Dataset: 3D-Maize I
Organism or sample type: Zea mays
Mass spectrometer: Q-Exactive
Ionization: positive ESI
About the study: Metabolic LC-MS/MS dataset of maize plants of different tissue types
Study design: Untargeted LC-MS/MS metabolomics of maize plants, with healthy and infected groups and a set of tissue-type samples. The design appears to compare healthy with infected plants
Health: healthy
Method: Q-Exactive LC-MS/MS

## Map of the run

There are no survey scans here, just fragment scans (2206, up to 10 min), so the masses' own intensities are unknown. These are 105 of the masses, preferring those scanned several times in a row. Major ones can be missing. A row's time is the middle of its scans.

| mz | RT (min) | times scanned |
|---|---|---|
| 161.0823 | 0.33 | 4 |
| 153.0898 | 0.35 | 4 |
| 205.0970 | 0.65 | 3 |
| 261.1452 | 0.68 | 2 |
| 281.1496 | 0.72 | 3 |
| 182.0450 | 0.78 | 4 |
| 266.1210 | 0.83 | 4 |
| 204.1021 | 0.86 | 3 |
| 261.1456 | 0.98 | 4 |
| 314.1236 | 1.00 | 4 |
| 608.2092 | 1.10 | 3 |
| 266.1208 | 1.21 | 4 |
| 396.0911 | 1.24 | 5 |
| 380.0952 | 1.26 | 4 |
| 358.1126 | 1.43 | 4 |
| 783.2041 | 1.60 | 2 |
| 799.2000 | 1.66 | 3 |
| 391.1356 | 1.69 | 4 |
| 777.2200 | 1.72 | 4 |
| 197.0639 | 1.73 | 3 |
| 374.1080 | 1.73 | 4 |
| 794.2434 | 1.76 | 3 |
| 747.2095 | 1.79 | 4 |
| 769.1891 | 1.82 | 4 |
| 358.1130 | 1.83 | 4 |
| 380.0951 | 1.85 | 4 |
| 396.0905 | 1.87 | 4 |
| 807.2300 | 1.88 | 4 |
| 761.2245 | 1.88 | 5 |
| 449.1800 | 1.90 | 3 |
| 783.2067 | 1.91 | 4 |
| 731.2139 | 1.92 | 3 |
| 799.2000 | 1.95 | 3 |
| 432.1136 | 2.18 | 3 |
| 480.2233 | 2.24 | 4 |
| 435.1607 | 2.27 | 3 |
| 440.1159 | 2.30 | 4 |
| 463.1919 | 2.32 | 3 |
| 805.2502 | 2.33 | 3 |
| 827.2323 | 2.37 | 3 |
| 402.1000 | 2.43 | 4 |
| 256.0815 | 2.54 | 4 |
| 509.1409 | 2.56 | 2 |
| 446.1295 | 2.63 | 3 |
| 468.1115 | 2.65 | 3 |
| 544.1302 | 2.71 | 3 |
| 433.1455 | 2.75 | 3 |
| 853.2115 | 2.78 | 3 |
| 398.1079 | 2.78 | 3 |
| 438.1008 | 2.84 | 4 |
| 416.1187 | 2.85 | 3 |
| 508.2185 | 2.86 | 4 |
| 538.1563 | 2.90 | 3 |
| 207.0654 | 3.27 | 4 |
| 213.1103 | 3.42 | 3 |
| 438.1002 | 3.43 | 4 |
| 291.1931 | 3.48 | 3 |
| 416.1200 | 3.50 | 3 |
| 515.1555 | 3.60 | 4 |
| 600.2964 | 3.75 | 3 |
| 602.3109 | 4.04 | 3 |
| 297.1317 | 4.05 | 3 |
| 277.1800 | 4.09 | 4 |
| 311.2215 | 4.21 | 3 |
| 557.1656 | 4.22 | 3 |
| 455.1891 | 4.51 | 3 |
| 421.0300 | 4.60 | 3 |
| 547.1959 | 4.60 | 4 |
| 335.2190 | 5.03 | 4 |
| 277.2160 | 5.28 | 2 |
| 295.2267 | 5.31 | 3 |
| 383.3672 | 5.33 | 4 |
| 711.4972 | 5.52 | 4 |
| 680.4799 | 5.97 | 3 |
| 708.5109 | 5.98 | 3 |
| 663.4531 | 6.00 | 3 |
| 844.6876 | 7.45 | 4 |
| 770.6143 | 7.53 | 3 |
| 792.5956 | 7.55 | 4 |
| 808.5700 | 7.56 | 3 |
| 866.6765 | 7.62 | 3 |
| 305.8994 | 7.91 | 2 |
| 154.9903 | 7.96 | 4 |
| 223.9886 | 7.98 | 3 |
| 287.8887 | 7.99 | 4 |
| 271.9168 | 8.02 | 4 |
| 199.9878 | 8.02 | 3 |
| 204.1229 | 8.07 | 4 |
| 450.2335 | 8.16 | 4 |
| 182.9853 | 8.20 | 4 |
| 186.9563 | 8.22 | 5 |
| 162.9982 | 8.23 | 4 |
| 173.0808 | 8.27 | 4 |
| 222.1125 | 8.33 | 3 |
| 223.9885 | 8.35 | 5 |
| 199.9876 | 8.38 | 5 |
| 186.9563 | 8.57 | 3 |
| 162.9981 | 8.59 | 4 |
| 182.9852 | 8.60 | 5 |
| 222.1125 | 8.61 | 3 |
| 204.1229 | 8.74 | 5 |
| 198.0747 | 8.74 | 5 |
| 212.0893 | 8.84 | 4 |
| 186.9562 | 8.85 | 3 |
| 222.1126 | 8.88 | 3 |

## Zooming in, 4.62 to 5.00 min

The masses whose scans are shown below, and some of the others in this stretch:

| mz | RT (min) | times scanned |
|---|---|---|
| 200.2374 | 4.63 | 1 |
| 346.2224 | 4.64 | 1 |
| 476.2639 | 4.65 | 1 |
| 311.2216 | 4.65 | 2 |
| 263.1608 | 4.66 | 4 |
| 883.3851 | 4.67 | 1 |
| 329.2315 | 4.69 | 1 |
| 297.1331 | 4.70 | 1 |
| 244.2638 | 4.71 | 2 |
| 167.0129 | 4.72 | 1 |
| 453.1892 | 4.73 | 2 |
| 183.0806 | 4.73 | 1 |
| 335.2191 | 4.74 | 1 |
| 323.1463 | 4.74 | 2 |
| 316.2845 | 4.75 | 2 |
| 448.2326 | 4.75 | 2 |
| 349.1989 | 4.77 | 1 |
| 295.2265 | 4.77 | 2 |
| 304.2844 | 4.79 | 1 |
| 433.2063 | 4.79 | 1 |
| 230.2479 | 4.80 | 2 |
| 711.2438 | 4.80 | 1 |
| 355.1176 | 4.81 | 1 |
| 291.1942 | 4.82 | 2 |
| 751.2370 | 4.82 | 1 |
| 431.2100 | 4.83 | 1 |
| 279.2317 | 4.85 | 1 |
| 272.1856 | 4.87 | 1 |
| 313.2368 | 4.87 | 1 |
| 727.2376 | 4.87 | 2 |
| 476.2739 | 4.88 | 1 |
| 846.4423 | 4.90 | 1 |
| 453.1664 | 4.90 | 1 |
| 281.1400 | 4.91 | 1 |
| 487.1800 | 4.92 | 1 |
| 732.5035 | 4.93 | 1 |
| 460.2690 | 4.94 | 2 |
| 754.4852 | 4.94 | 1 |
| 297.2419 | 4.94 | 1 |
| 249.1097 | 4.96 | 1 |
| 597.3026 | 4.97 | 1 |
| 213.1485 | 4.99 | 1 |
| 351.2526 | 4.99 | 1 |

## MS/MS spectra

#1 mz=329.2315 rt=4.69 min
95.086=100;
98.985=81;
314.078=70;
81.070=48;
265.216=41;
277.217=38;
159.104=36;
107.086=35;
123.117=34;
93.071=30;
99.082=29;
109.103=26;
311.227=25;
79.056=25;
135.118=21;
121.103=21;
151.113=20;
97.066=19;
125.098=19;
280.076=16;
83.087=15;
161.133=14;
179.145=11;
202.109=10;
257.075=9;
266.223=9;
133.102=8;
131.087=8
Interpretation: The ion is C18H33O5+.
Annotated peaks: m/z 265.216 C17H29O2+ (CH2O2 + H2O lost) | m/z 179.145 C12H19O+ | m/z 161.133 C12H17+ | m/z 151.113 C10H15O+ | m/z 135.118 C10H15+ | m/z 133.102 C10H13+ | m/z 131.087 C10H11+ | m/z 123.117 C9H15+ | m/z 107.086 C8H11+ | m/z 99.082 C6H11O+ | m/z 97.066 C6H9O+ | m/z 95.086 C7H11+ | m/z 93.071 C7H9+ | m/z 83.087 C6H11+ | m/z 81.070 C6H9+

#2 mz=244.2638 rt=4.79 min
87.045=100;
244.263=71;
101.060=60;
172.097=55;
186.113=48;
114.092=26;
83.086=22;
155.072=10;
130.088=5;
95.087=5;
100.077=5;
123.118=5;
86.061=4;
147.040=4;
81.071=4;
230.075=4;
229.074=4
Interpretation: No confident match or formula.

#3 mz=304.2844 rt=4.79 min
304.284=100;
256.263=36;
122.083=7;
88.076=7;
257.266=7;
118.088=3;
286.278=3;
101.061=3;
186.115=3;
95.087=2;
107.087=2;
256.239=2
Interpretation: The ion is C17H38NO3+.
Annotated peaks: m/z 304.284 C17H38NO3+ precursor | m/z 256.263 C16H34NO+ (CH4O2 lost) | m/z 107.087 C8H11+ | m/z 101.061 C5H9O2+ | m/z 88.076 C4H10NO+

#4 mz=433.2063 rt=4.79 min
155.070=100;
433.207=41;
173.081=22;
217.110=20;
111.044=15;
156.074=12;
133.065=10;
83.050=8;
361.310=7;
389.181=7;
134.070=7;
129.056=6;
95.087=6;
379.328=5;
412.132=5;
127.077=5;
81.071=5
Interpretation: The ion is C20H33O10+. Another ion of the same compound would help confirm this.
Annotated peaks: m/z 433.207 C20H33O10+ precursor | m/z 389.181 C18H29O9+ (C2H4O lost) | m/z 173.081 C8H13O4+ | m/z 155.070 C8H11O3+ | m/z 133.065 C9H9O+ | m/z 111.044 C6H7O2+ | m/z 83.050 C5H7O+ | m/z 81.071 C6H9+

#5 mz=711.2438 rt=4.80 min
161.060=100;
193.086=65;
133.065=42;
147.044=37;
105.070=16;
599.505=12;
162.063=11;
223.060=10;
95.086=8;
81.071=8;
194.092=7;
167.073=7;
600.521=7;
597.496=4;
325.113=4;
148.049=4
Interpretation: Small ions: 105.070 C8H9+, 95.086 C7H11+.

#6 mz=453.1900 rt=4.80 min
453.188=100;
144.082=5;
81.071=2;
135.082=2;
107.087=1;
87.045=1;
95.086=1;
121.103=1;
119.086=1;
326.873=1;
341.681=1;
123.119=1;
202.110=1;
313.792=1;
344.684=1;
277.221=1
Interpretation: Tentative composition C24H30NaO7+. This scan alone may not settle the call.

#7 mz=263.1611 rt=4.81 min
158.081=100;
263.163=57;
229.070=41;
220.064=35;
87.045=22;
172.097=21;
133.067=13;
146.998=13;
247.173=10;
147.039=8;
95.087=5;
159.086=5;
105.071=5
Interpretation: Tentative composition C11H23N2O5+. This scan alone may not settle the call.
Annotated peaks: m/z 263.163 C11H23N2O5+ precursor | m/z 172.097 C8H14NO3+ (C3H9NO2 lost) | m/z 158.081 C7H12NO3+ | m/z 105.071 C8H9+ | m/z 95.087 C7H11+ | m/z 87.045 C4H7O2+

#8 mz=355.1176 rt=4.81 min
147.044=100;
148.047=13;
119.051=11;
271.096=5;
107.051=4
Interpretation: C20H19O6+; most likely C20H18O6 as [M+H]+. No structure assigned.
Annotated peaks: m/z 271.096 C16H15O4+ (C4H4O2 lost) | m/z 147.044 C9H7O2+

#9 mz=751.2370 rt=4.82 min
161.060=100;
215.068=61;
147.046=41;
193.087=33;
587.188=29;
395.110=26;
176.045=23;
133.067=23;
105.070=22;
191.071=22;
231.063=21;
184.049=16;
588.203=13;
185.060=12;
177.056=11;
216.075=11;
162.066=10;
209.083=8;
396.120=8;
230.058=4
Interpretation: C40H40NaO13+; most likely C40H40O13 as [M+Na]+. No structure assigned.
Annotated peaks: m/z 588.203 C33H32O10+• | m/z 231.063 C11H12NaO4+ | m/z 215.068 C11H12NaO3+ | m/z 193.087 C11H13O3+ | m/z 191.071 C11H11O3+ | m/z 185.060 C12H9O2+ | m/z 184.049 C10H9NaO2+• | m/z 177.056 C10H9O3+ | m/z 176.045 C8H9NaO3+• | m/z 161.060 C10H9O2+ | m/z 105.070 C8H9+

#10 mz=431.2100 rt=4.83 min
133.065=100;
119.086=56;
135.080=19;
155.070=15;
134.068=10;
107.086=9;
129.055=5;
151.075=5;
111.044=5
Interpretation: Ranked ion formulas (unconfirmed): C21H35O7S+, score 0.33. Small ions: 119.086 C9H11+, 107.086 C8H11+.

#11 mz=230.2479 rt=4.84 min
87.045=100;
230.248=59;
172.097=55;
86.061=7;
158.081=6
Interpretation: Tentative composition C14H32NO+. This spectrum alone may not be enough to confirm it. Much of the strong signal is not assigned to this ion.

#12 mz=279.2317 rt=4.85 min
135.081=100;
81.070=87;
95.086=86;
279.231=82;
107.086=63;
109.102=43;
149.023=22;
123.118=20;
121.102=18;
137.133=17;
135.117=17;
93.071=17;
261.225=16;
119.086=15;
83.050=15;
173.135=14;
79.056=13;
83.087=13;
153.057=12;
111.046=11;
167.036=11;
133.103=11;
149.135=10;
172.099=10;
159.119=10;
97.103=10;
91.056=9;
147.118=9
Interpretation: The ion is C18H31O2+.
Annotated peaks: m/z 279.231 C18H31O2+ precursor | m/z 147.118 C11H15+ | m/z 137.133 C10H17+ | m/z 135.117 C10H15+ | m/z 135.081 C9H11O+ | m/z 121.102 C9H13+ | m/z 119.086 C9H11+ | m/z 109.102 C8H13+ | m/z 107.086 C8H11+ | m/z 95.086 C7H11+ | m/z 83.050 C5H7O+ | m/z 81.070 C6H9+

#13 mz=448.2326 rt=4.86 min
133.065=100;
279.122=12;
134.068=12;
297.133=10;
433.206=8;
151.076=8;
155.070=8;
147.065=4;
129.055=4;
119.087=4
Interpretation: C24H34NO7+; most likely C24H30O7 as [M+NH4]+. No structure assigned. Class: Benzene and substituted derivatives.
Annotated peaks: m/z 297.133 C15H21O6+ | m/z 279.122 C15H19O5+ | m/z 155.070 C8H11O3+ | m/z 151.076 C9H11O2+ | m/z 147.065 C6H11O4+ | m/z 133.065 C9H9O+ | m/z 129.055 C6H9O3+

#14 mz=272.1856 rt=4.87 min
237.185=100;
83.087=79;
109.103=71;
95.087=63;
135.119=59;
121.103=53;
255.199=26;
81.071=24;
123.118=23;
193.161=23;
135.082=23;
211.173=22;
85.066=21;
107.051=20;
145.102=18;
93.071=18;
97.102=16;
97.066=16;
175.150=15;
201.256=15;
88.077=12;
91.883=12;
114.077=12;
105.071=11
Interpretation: Tentative composition C14H26NO4+. This scan alone may not settle the call. Much of the strong signal is not assigned to this ion.

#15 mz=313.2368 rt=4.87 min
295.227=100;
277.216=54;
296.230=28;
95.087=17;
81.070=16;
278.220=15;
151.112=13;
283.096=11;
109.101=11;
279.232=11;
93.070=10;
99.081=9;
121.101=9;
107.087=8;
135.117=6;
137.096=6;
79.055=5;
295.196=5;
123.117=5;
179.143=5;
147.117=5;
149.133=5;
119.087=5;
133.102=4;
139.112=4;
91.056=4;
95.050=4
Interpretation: C18H33O4+; most likely C18H32O4 as [M+H]+. No structure assigned.
Annotated peaks: m/z 295.227 C18H31O3+ (H2O lost) | m/z 277.216 C18H29O2+ (2 H2O lost) | m/z 179.143 C12H19O+ | m/z 151.112 C10H15O+ | m/z 149.133 C11H17+ | m/z 147.117 C11H15+ | m/z 139.112 C9H15O+ | m/z 137.096 C9H13O+ | m/z 135.117 C10H15+ | m/z 133.102 C10H13+ | m/z 123.117 C9H15+ | m/z 121.101 C9H13+ | m/z 109.101 C8H13+ | m/z 99.081 C6H11O+ | m/z 95.050 C6H7O+ | m/z 93.070 C7H9+ | m/z 81.070 C6H9+ | m/z 79.055 C6H7+

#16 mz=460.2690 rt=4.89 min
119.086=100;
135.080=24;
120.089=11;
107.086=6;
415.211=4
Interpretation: Tentative composition C26H38NO6+. This scan alone may not settle the call.
Annotated peaks: m/z 415.211 C24H31O6+ (C2H7N lost) | m/z 135.080 C9H11O+ | m/z 119.086 C9H11+ | m/z 107.086 C8H11+

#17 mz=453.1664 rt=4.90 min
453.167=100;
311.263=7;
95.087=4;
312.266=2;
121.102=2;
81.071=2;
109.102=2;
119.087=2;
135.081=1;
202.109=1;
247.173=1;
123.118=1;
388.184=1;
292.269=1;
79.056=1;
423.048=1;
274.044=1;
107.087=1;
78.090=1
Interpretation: Tentative composition C24H30KO6+. This scan alone may not settle the call.

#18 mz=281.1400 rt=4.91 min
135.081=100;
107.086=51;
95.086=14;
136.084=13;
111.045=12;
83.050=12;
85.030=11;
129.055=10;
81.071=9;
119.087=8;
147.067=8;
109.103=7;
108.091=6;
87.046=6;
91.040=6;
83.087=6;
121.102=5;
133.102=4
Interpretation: The ion is C15H21O5+.
Structure candidates for C15H22O6 [M+H-H2O]+, most likely first: Cc1ccc(C2OC(CO)C(O)C(C(O)CO)O2)cc1C: 0.09 | Cc1ccc(C2OCC(O)C(C(O)C(O)CO)O2)c(C)c1: 0.05 | something else: 0.86
Annotated peaks: m/z 135.081 C9H11O+ | m/z 133.102 C10H13+ | m/z 129.055 C6H9O3+ | m/z 121.102 C9H13+ | m/z 111.045 C6H7O2+ | m/z 107.086 C8H11+ | m/z 95.086 C7H11+ | m/z 91.040 C3H7O3+ | m/z 83.050 C5H7O+

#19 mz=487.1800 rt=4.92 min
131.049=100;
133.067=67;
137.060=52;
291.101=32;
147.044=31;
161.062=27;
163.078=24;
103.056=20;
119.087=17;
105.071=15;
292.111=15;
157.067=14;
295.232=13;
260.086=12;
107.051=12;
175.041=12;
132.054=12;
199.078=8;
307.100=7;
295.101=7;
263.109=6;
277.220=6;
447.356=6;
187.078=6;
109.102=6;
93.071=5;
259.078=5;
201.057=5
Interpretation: Small ions: 109.102 C8H13+, 93.071 C7H9+.

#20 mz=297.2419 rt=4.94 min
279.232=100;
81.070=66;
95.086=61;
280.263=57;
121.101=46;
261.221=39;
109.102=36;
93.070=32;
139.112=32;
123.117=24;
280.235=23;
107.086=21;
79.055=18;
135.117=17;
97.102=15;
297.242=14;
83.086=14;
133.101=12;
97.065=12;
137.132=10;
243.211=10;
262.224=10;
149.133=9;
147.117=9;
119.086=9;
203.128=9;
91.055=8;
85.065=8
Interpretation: The ion is C18H33O3+.
Annotated peaks: m/z 297.242 C18H33O3+ precursor | m/z 279.232 C18H31O2+ (H2O lost) | m/z 261.221 C18H29O+ (2 H2O lost) | m/z 243.211 C18H27+ (3 H2O lost) | m/z 149.133 C11H17+ | m/z 147.117 C11H15+ | m/z 139.112 C9H15O+ | m/z 137.132 C10H17+ | m/z 135.117 C10H15+ | m/z 133.101 C10H13+ | m/z 123.117 C9H15+ | m/z 121.101 C9H13+ | m/z 119.086 C9H11+ | m/z 109.102 C8H13+ | m/z 107.086 C8H11+ | m/z 97.102 C7H13+ | m/z 97.065 C6H9O+ | m/z 95.086 C7H11+ | m/z 93.070 C7H9+ | m/z 91.055 C7H7+ | m/z 85.065 C5H9O+ | m/z 83.086 C6H11+ | m/z 81.070 C6H9+ | m/z 79.055 C6H7+

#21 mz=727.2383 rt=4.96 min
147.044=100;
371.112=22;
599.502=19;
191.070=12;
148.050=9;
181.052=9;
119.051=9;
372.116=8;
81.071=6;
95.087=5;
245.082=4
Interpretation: Tentative composition C40H39O13+.
Annotated peaks: m/z 371.112 C20H19O7+ | m/z 245.082 C14H13O4+ | m/z 191.070 C11H11O3+ | m/z 147.044 C9H7O2+ | m/z 81.071 C6H9+

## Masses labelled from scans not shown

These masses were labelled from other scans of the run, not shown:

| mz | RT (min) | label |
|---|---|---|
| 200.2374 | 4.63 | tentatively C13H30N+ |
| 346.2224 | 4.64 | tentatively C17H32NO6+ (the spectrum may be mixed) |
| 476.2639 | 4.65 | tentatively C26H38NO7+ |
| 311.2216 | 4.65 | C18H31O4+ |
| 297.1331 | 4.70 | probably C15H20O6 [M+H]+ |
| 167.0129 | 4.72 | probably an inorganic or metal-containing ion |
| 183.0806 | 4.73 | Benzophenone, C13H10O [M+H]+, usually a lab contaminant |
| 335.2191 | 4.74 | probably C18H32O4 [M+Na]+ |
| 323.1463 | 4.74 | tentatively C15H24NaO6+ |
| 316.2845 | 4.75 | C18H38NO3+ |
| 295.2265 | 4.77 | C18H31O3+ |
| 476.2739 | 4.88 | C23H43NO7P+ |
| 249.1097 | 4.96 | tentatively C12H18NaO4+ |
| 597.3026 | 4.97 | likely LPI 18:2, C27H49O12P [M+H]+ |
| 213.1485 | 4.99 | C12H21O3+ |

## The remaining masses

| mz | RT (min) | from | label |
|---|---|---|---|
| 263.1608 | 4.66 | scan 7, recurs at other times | tentatively C11H23N2O5+ (perhaps background, or a peak's tail) |
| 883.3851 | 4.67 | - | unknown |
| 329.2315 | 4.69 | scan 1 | C18H33O5+ |
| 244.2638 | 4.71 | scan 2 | unknown |
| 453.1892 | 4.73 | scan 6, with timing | probably [M+Na]+ of the molecule that gives 448.2326 (C24H30O7) |
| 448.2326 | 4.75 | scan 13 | probably C24H30O7 [M+NH4]+ |
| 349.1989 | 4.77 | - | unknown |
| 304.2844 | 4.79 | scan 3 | C17H38NO3+ |
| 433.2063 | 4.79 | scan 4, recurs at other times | probably C20H33O10+ (perhaps background, or a peak's tail) |
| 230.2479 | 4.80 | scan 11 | tentatively C14H32NO+ (the spectrum may be mixed) |
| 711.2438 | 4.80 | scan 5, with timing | probably [M+H-H2O]+ of the molecule that gives 751.2370 (C40H40O13) |
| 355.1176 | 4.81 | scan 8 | probably C20H18O6 [M+H]+ |
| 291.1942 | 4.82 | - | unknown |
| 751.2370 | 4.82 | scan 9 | probably C40H40O13 [M+Na]+ |
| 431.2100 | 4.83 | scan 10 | unknown |
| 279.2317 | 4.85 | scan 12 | C18H31O2+ |
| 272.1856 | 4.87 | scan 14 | tentatively C14H26NO4+ (the spectrum may be mixed) |
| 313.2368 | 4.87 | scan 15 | probably C18H32O4 [M+H]+ |
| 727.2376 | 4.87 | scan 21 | tentatively C40H39O13+ |
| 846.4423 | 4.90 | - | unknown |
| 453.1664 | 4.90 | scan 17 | tentatively C24H30KO6+ |
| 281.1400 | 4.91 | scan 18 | C15H21O5+ |
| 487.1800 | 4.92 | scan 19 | unknown |
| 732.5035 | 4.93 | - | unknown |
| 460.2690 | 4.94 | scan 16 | tentatively C26H38NO6+ |
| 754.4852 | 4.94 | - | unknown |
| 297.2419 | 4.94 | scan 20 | C18H33O3+ |
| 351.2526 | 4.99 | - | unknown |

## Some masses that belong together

- At 4.75 min, 2 masses probably come from one molecule, C24H30O7: 448.2326 [M+NH4]+ and 453.1892 [M+Na]+.
- At 4.82 min, 2 masses probably come from one molecule, C40H40O13: 751.2370 [M+Na]+ and 711.2438 [M+H-H2O]+.